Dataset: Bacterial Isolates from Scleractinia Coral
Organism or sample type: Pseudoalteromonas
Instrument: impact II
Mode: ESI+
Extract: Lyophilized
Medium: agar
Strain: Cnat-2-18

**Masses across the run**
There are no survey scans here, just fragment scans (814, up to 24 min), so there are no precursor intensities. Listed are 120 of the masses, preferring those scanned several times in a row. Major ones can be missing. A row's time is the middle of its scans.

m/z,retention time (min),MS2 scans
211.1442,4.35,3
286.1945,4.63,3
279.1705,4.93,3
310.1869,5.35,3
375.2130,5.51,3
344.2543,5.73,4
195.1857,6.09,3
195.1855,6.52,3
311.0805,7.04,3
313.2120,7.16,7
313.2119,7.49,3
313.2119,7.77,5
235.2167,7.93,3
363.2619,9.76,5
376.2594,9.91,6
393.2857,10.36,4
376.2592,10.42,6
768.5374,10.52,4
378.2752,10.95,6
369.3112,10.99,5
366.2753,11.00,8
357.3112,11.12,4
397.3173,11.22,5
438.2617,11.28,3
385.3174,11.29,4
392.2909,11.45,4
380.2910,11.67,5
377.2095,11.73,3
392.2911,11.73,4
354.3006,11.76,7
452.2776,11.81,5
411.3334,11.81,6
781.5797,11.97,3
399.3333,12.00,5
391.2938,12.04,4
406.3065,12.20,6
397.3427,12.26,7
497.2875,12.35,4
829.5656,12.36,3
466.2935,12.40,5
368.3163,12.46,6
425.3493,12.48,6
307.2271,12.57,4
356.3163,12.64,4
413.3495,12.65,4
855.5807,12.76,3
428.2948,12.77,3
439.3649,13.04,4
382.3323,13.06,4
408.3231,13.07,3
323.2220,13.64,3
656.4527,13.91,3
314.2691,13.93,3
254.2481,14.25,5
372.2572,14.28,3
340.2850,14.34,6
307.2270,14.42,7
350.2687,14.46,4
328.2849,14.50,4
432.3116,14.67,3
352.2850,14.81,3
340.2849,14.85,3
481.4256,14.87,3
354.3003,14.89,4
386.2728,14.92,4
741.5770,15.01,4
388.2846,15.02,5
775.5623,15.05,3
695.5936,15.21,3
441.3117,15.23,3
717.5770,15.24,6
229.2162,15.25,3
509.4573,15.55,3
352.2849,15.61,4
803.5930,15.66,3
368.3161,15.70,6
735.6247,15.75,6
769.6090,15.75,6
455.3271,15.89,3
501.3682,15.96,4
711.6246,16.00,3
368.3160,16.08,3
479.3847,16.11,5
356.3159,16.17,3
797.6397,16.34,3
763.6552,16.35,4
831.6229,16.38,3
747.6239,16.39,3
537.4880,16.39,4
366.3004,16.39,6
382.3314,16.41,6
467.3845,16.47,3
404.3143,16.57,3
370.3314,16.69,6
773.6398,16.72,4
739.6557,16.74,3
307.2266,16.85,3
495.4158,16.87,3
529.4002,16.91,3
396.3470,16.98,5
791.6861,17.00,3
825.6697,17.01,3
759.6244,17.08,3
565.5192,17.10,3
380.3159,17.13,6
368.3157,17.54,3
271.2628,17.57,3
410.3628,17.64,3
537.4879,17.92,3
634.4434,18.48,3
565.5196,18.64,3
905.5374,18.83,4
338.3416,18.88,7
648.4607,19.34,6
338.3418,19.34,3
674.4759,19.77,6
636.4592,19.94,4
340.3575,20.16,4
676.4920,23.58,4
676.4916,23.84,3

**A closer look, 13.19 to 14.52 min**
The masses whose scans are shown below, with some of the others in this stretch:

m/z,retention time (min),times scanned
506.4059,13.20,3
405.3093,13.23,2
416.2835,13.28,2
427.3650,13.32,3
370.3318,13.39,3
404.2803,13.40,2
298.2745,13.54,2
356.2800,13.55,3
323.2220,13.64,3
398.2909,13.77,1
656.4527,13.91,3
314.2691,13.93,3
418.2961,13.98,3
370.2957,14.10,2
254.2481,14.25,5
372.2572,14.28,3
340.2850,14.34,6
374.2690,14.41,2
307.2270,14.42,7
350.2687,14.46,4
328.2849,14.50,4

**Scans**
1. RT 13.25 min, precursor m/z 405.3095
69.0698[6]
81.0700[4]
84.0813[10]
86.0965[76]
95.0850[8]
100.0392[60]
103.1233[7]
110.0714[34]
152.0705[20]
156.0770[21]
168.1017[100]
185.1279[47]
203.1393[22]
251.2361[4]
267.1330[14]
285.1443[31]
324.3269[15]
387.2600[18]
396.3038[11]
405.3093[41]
Formula candidates: C24H41N2O3+, score 0.15. Low-mass fragments fit 103.1233 C5H15N2+, 100.0392 C4H6NO2+, 95.0850 C7H11+, 86.0965 C5H12N+, 84.0813 C5H10N+, 69.0698 C5H9+.

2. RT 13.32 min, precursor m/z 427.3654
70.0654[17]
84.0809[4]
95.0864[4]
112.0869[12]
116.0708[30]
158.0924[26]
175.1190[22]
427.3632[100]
C23H47N4O3+; most likely C23H46N4O3 as [M+H]+. No structure assigned. Confidence 0.97.
Annotated peaks:
70.0654 C4H8N+
84.0809 C5H10N+
95.0864 C7H11+
112.0869 C5H10N3+
116.0708 C5H10NO2+
158.0924 C6H12N3O2+
175.1190 C6H15N4O2+
427.3632 precursor

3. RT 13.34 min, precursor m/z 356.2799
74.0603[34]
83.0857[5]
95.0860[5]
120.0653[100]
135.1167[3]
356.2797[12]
Ion formula probably C20H38NO4+. Confidence 0.85. Likely class: Carboxylic acids and derivatives.
Annotated peaks:
74.0603 C3H8NO+
83.0857 C6H11+
95.0860 C7H11+
120.0653 C4H10NO3+
356.2797 precursor

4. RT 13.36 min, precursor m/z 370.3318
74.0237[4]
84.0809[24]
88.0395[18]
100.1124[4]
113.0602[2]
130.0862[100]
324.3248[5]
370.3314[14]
C22H44NO3+; most likely C22H43NO3 as [M+H]+. No structure assigned. Confidence 0.92. Likely class: Carboxylic acids and derivatives.
Annotated peaks:
84.0809 C5H10N+
88.0395 C3H6NO2+
100.1124 C6H14N+
130.0862 C6H12NO2+
324.3248 C21H42NO+ (CH2O2 lost)
370.3314 precursor

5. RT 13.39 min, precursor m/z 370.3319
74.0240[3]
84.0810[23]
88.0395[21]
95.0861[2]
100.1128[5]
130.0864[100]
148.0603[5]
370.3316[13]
C22H44NO3+; most likely C22H43NO3 as [M+H]+. No structure assigned. Confidence 0.92. Likely class: Carboxylic acids and derivatives.
Annotated peaks:
84.0810 C5H10N+
88.0395 C3H6NO2+
100.1128 C6H14N+
130.0864 C6H12NO2+
370.3316 precursor

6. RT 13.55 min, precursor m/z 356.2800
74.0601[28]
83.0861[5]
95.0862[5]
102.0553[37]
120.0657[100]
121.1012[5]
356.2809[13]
Lipid FA 16:1 amide of threonine (C20H37NO4, [M+H]+), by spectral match. Ambiguous: FA 16:1 amide of homoserine fits too. Compound class: N-acyl amide.
Annotated peaks:
74.0601 C3H8NO+
83.0861 C6H11+
95.0862 C7H11+
102.0553 C4H8NO2+
120.0657 C4H10NO3+
121.1012 C9H13+
356.2809 precursor

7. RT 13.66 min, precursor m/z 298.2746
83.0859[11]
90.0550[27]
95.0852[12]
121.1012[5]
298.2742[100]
C18H36NO2+; most likely C18H35NO2 as [M+H]+. No structure assigned. Confidence 0.90.
Annotated peaks:
83.0859 C6H11+
90.0550 C3H8NO2+
95.0852 C7H11+
121.1012 C9H13+
298.2742 precursor

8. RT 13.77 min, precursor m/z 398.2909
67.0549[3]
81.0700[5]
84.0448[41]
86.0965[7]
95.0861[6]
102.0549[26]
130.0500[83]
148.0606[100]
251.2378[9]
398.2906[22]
Tentatively the lipid FA 17:1 amide of glutamic acid (C22H39NO5, [M+H]+). Confidence 0.53.
Annotated peaks:
81.0700 C6H9+
84.0448 C4H6NO+
86.0965 C5H12N+
95.0861 C7H11+
102.0549 C4H8NO2+
130.0500 C5H8NO3+
148.0606 C5H10NO4+
251.2378 C17H31O+
398.2906 precursor

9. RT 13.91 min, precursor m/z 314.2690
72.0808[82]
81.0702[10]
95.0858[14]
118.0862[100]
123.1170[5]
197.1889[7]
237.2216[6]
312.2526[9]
C18H36NO3+; most likely C18H35NO3 as [M+H]+. No structure assigned. Confidence 0.97.
Annotated peaks:
72.0808 C4H10N+
81.0702 C6H9+
95.0858 C7H11+
118.0862 C5H12NO2+
123.1170 C9H15+
197.1889 C13H25O+
237.2216 C16H29O+ (C2H7NO2 lost)

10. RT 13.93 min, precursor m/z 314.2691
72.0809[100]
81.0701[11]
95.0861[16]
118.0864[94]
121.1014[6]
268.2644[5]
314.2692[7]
C18H36NO3+; most likely C18H35NO3 as [M+H]+. No structure assigned. Confidence 0.97. Likely class: Carboxylic acids and derivatives.
Annotated peaks:
72.0809 C4H10N+
81.0701 C6H9+
95.0861 C7H11+
118.0864 C5H12NO2+
121.1014 C9H13+
268.2644 C17H34NO+ (CH2O2 lost)
314.2692 precursor

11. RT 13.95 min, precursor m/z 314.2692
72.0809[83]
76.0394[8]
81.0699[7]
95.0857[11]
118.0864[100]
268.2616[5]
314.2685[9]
C18H36NO3+; most likely C18H35NO3 as [M+H]+. No structure assigned. Confidence 0.97.
Annotated peaks:
72.0809 C4H10N+
76.0394 C2H6NO2+
81.0699 C6H9+
95.0857 C7H11+
118.0864 C5H12NO2+
314.2685 precursor

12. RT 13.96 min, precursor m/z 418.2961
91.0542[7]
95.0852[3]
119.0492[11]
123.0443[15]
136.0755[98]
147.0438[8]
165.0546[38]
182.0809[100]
C25H40NO4+; most likely C25H39NO4 as [M+H]+. No structure assigned. Confidence 0.98. Likely class: Carboxylic acids and derivatives.
Annotated peaks:
91.0542 C7H7+
119.0492 C8H7O+
123.0443 C7H7O2+
136.0755 C8H10NO+
147.0438 C9H7O2+
165.0546 C9H9O3+
182.0809 C9H12NO3+

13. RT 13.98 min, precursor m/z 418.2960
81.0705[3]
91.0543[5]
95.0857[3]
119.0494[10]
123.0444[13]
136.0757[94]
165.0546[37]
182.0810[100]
C25H40NO4+; most likely C25H39NO4 as [M+H]+. No structure assigned. Confidence 0.98. Likely class: Carboxylic acids and derivatives.
Annotated peaks:
91.0543 C7H7+
119.0494 C8H7O+
123.0444 C7H7O2+
136.0757 C8H10NO+
165.0546 C9H9O3+
182.0810 C9H12NO3+

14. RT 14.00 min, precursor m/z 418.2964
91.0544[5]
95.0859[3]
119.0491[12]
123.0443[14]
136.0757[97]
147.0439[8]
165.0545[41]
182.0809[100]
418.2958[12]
C25H40NO4+; most likely C25H39NO4 as [M+H]+. No structure assigned. Confidence 0.98. Likely class: Carboxylic acids and derivatives.
Annotated peaks:
91.0544 C7H7+
119.0491 C8H7O+
123.0443 C7H7O2+
136.0757 C8H10NO+
147.0439 C9H7O2+
165.0545 C9H9O3+
182.0809 C9H12NO3+
418.2958 precursor

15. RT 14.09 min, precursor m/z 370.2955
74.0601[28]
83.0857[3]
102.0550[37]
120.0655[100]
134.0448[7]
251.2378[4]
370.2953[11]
Composition C21H40NO4+; not identified further. Confidence 1.00. Likely class: Carboxylic acids and derivatives.
Annotated peaks:
74.0601 C3H8NO+
102.0550 C4H8NO2+
120.0655 C4H10NO3+
134.0448 C4H8NO4+
370.2953 precursor

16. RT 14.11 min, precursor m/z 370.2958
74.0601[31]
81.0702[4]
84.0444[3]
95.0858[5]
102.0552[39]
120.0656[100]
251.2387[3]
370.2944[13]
[M+H]+ of FA 17:1 amide of threonine, C21H39NO4; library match, given at the level the spectrum supports.
Annotated peaks:
74.0601 C3H8NO+
81.0702 C6H9+
84.0444 C4H6NO+
95.0858 C7H11+
102.0552 C4H8NO2+
120.0656 C4H10NO3+
370.2944 precursor

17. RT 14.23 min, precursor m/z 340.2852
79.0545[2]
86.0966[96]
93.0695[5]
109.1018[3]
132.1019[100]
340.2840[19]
Composition C20H38NO3+; not identified further. Confidence 1.00. Likely class: Carboxylic acids and derivatives.
Annotated peaks:
86.0966 C5H12N+
93.0695 C7H9+
132.1019 C6H14NO2+
340.2840 precursor

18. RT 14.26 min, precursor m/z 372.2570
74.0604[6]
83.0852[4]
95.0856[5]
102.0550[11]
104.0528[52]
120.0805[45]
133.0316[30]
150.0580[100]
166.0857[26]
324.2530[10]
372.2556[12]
C20H38NO3S+; most likely C20H37NO3S as [M+H]+. No structure assigned. Confidence 0.98.
Annotated peaks:
74.0604 C3H8NO+
83.0852 C6H11+
95.0856 C7H11+
102.0550 C4H8NO2+
104.0528 C4H10NS+
120.0805 C8H10N+
133.0316 C5H9O2S+
150.0580 C5H12NO2S+
166.0857 C9H12NO2+
324.2530 C19H34NO3+ (CH4S lost)
372.2556 precursor

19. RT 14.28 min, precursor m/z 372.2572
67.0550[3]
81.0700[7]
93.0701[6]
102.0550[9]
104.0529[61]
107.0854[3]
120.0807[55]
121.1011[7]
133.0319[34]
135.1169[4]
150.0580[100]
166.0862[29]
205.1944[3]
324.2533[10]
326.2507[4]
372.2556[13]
C20H38NO3S+; most likely C20H37NO3S as [M+H]+. No structure assigned. Confidence 0.98. Likely class: Carboxylic acids and derivatives.
Annotated peaks:
81.0700 C6H9+
93.0701 C7H9+
102.0550 C4H8NO2+
104.0529 C4H10NS+
120.0807 C8H10N+
121.1011 C9H13+
133.0319 C5H9O2S+
150.0580 C5H12NO2S+
166.0862 C9H12NO2+
324.2533 C19H34NO3+ (CH4S lost)
372.2556 precursor

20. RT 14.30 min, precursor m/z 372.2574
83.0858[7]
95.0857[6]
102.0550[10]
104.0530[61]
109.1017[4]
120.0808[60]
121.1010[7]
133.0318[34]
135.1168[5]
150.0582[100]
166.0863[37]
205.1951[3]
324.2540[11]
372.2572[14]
C20H38NO3S+; most likely C20H37NO3S as [M+H]+. No structure assigned. Confidence 0.98. Likely class: Carboxylic acids and derivatives.
Annotated peaks:
83.0858 C6H11+
95.0857 C7H11+
102.0550 C4H8NO2+
104.0530 C4H10NS+
120.0808 C8H10N+
121.1010 C9H13+
133.0318 C5H9O2S+
135.1168 C10H15+
150.0582 C5H12NO2S+
166.0863 C9H12NO2+
324.2540 C19H34NO3+ (CH4S lost)
372.2572 precursor

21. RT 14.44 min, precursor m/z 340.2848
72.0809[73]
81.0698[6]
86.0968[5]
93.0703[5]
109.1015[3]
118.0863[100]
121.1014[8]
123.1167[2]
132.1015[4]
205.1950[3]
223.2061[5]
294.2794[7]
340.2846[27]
Level 3: related to FA 18:1 amide of norvaline, with -C3H6 (-42.0470 Da). So [M+H]+ of C20H37NO3. Suggests C3H6 fewer (shorter chain). The formula is firmer than the structure.
Annotated peaks:
72.0809 C4H10N+
81.0698 C6H9+
86.0968 C5H12N+
93.0703 C7H9+
109.1015 C8H13+
118.0863 C5H12NO2+
121.1014 C9H13+
132.1015 C6H14NO2+
205.1950 C15H25+
223.2061 C15H27O+
294.2794 C19H36NO+ (CH2O2 lost)
340.2846 precursor

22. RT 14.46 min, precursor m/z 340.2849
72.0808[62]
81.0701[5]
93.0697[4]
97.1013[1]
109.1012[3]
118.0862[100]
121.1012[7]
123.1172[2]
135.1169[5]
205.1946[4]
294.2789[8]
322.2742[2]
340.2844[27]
Level 3: related to FA 15:1 amide of leucine, with -CH2 (-14.0157 Da). Likely C20H37NO3, observed as [M+H]+. Likely change: one CH2 fewer (demethylated form or lower homolog). Treat the relationship as a lead only.
Annotated peaks:
72.0808 C4H10N+
81.0701 C6H9+
93.0697 C7H9+
97.1013 C7H13+
109.1012 C8H13+
118.0862 C5H12NO2+
121.1012 C9H13+
123.1172 C9H15+
135.1169 C10H15+
205.1946 C15H25+
340.2844 precursor

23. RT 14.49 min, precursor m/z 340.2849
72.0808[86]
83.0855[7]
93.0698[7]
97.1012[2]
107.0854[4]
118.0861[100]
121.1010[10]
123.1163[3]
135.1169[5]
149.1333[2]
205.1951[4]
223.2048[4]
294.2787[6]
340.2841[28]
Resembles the [M+H-H2O]+ spectrum of 3-hydroxylauroyl valine (CCCCCCCCCC(O)CC(=O)NC(C(=O)O)C(C)C, m/z 298.2377); the precursor differs by +C3H6. Ion formula C20H38NO3+. Probably C3H6 more (longer chain); the site is not known.
Annotated peaks:
72.0808 C4H10N+
83.0855 C6H11+
93.0698 C7H9+
97.1012 C7H13+
107.0854 C8H11+
118.0861 C5H12NO2+
121.1010 C9H13+
123.1163 C9H15+
135.1169 C10H15+
149.1333 C11H17+
205.1951 C15H25+
223.2048 C15H27O+
294.2787 C19H36NO+ (CH2O2 lost)
340.2841 precursor

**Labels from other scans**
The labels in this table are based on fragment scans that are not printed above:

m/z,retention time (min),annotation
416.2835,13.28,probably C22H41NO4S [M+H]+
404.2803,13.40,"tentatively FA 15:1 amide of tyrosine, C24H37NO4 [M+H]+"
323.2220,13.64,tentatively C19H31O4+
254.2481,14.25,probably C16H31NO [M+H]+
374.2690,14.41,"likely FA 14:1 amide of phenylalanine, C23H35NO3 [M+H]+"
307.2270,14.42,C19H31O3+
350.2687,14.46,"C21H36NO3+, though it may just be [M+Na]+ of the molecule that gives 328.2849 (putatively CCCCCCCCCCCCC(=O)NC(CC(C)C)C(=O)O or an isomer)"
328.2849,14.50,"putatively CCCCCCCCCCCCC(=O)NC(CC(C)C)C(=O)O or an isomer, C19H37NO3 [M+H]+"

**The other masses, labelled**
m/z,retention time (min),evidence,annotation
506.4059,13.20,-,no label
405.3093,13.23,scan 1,no label
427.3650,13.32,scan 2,probably C23H46N4O3 [M+H]+
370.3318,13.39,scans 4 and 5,probably C22H43NO3 [M+H]+
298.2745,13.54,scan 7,probably C18H35NO2 [M+H]+
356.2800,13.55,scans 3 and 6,"putatively FA 16:1 amide of threonine or an isomer, C20H37NO4 [M+H]+"
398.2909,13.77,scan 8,"tentatively FA 17:1 amide of glutamic acid, C22H39NO5 [M+H]+"
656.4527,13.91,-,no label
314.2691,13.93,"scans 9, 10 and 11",probably C18H35NO3 [M+H]+
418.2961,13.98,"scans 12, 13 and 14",probably C25H39NO4 [M+H]+
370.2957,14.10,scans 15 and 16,"putatively FA 17:1 amide of threonine, C21H39NO4 [M+H]+"
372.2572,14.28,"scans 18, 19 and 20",probably C20H37NO3S [M+H]+
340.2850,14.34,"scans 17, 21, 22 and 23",probably C20H37NO3 [M+H]+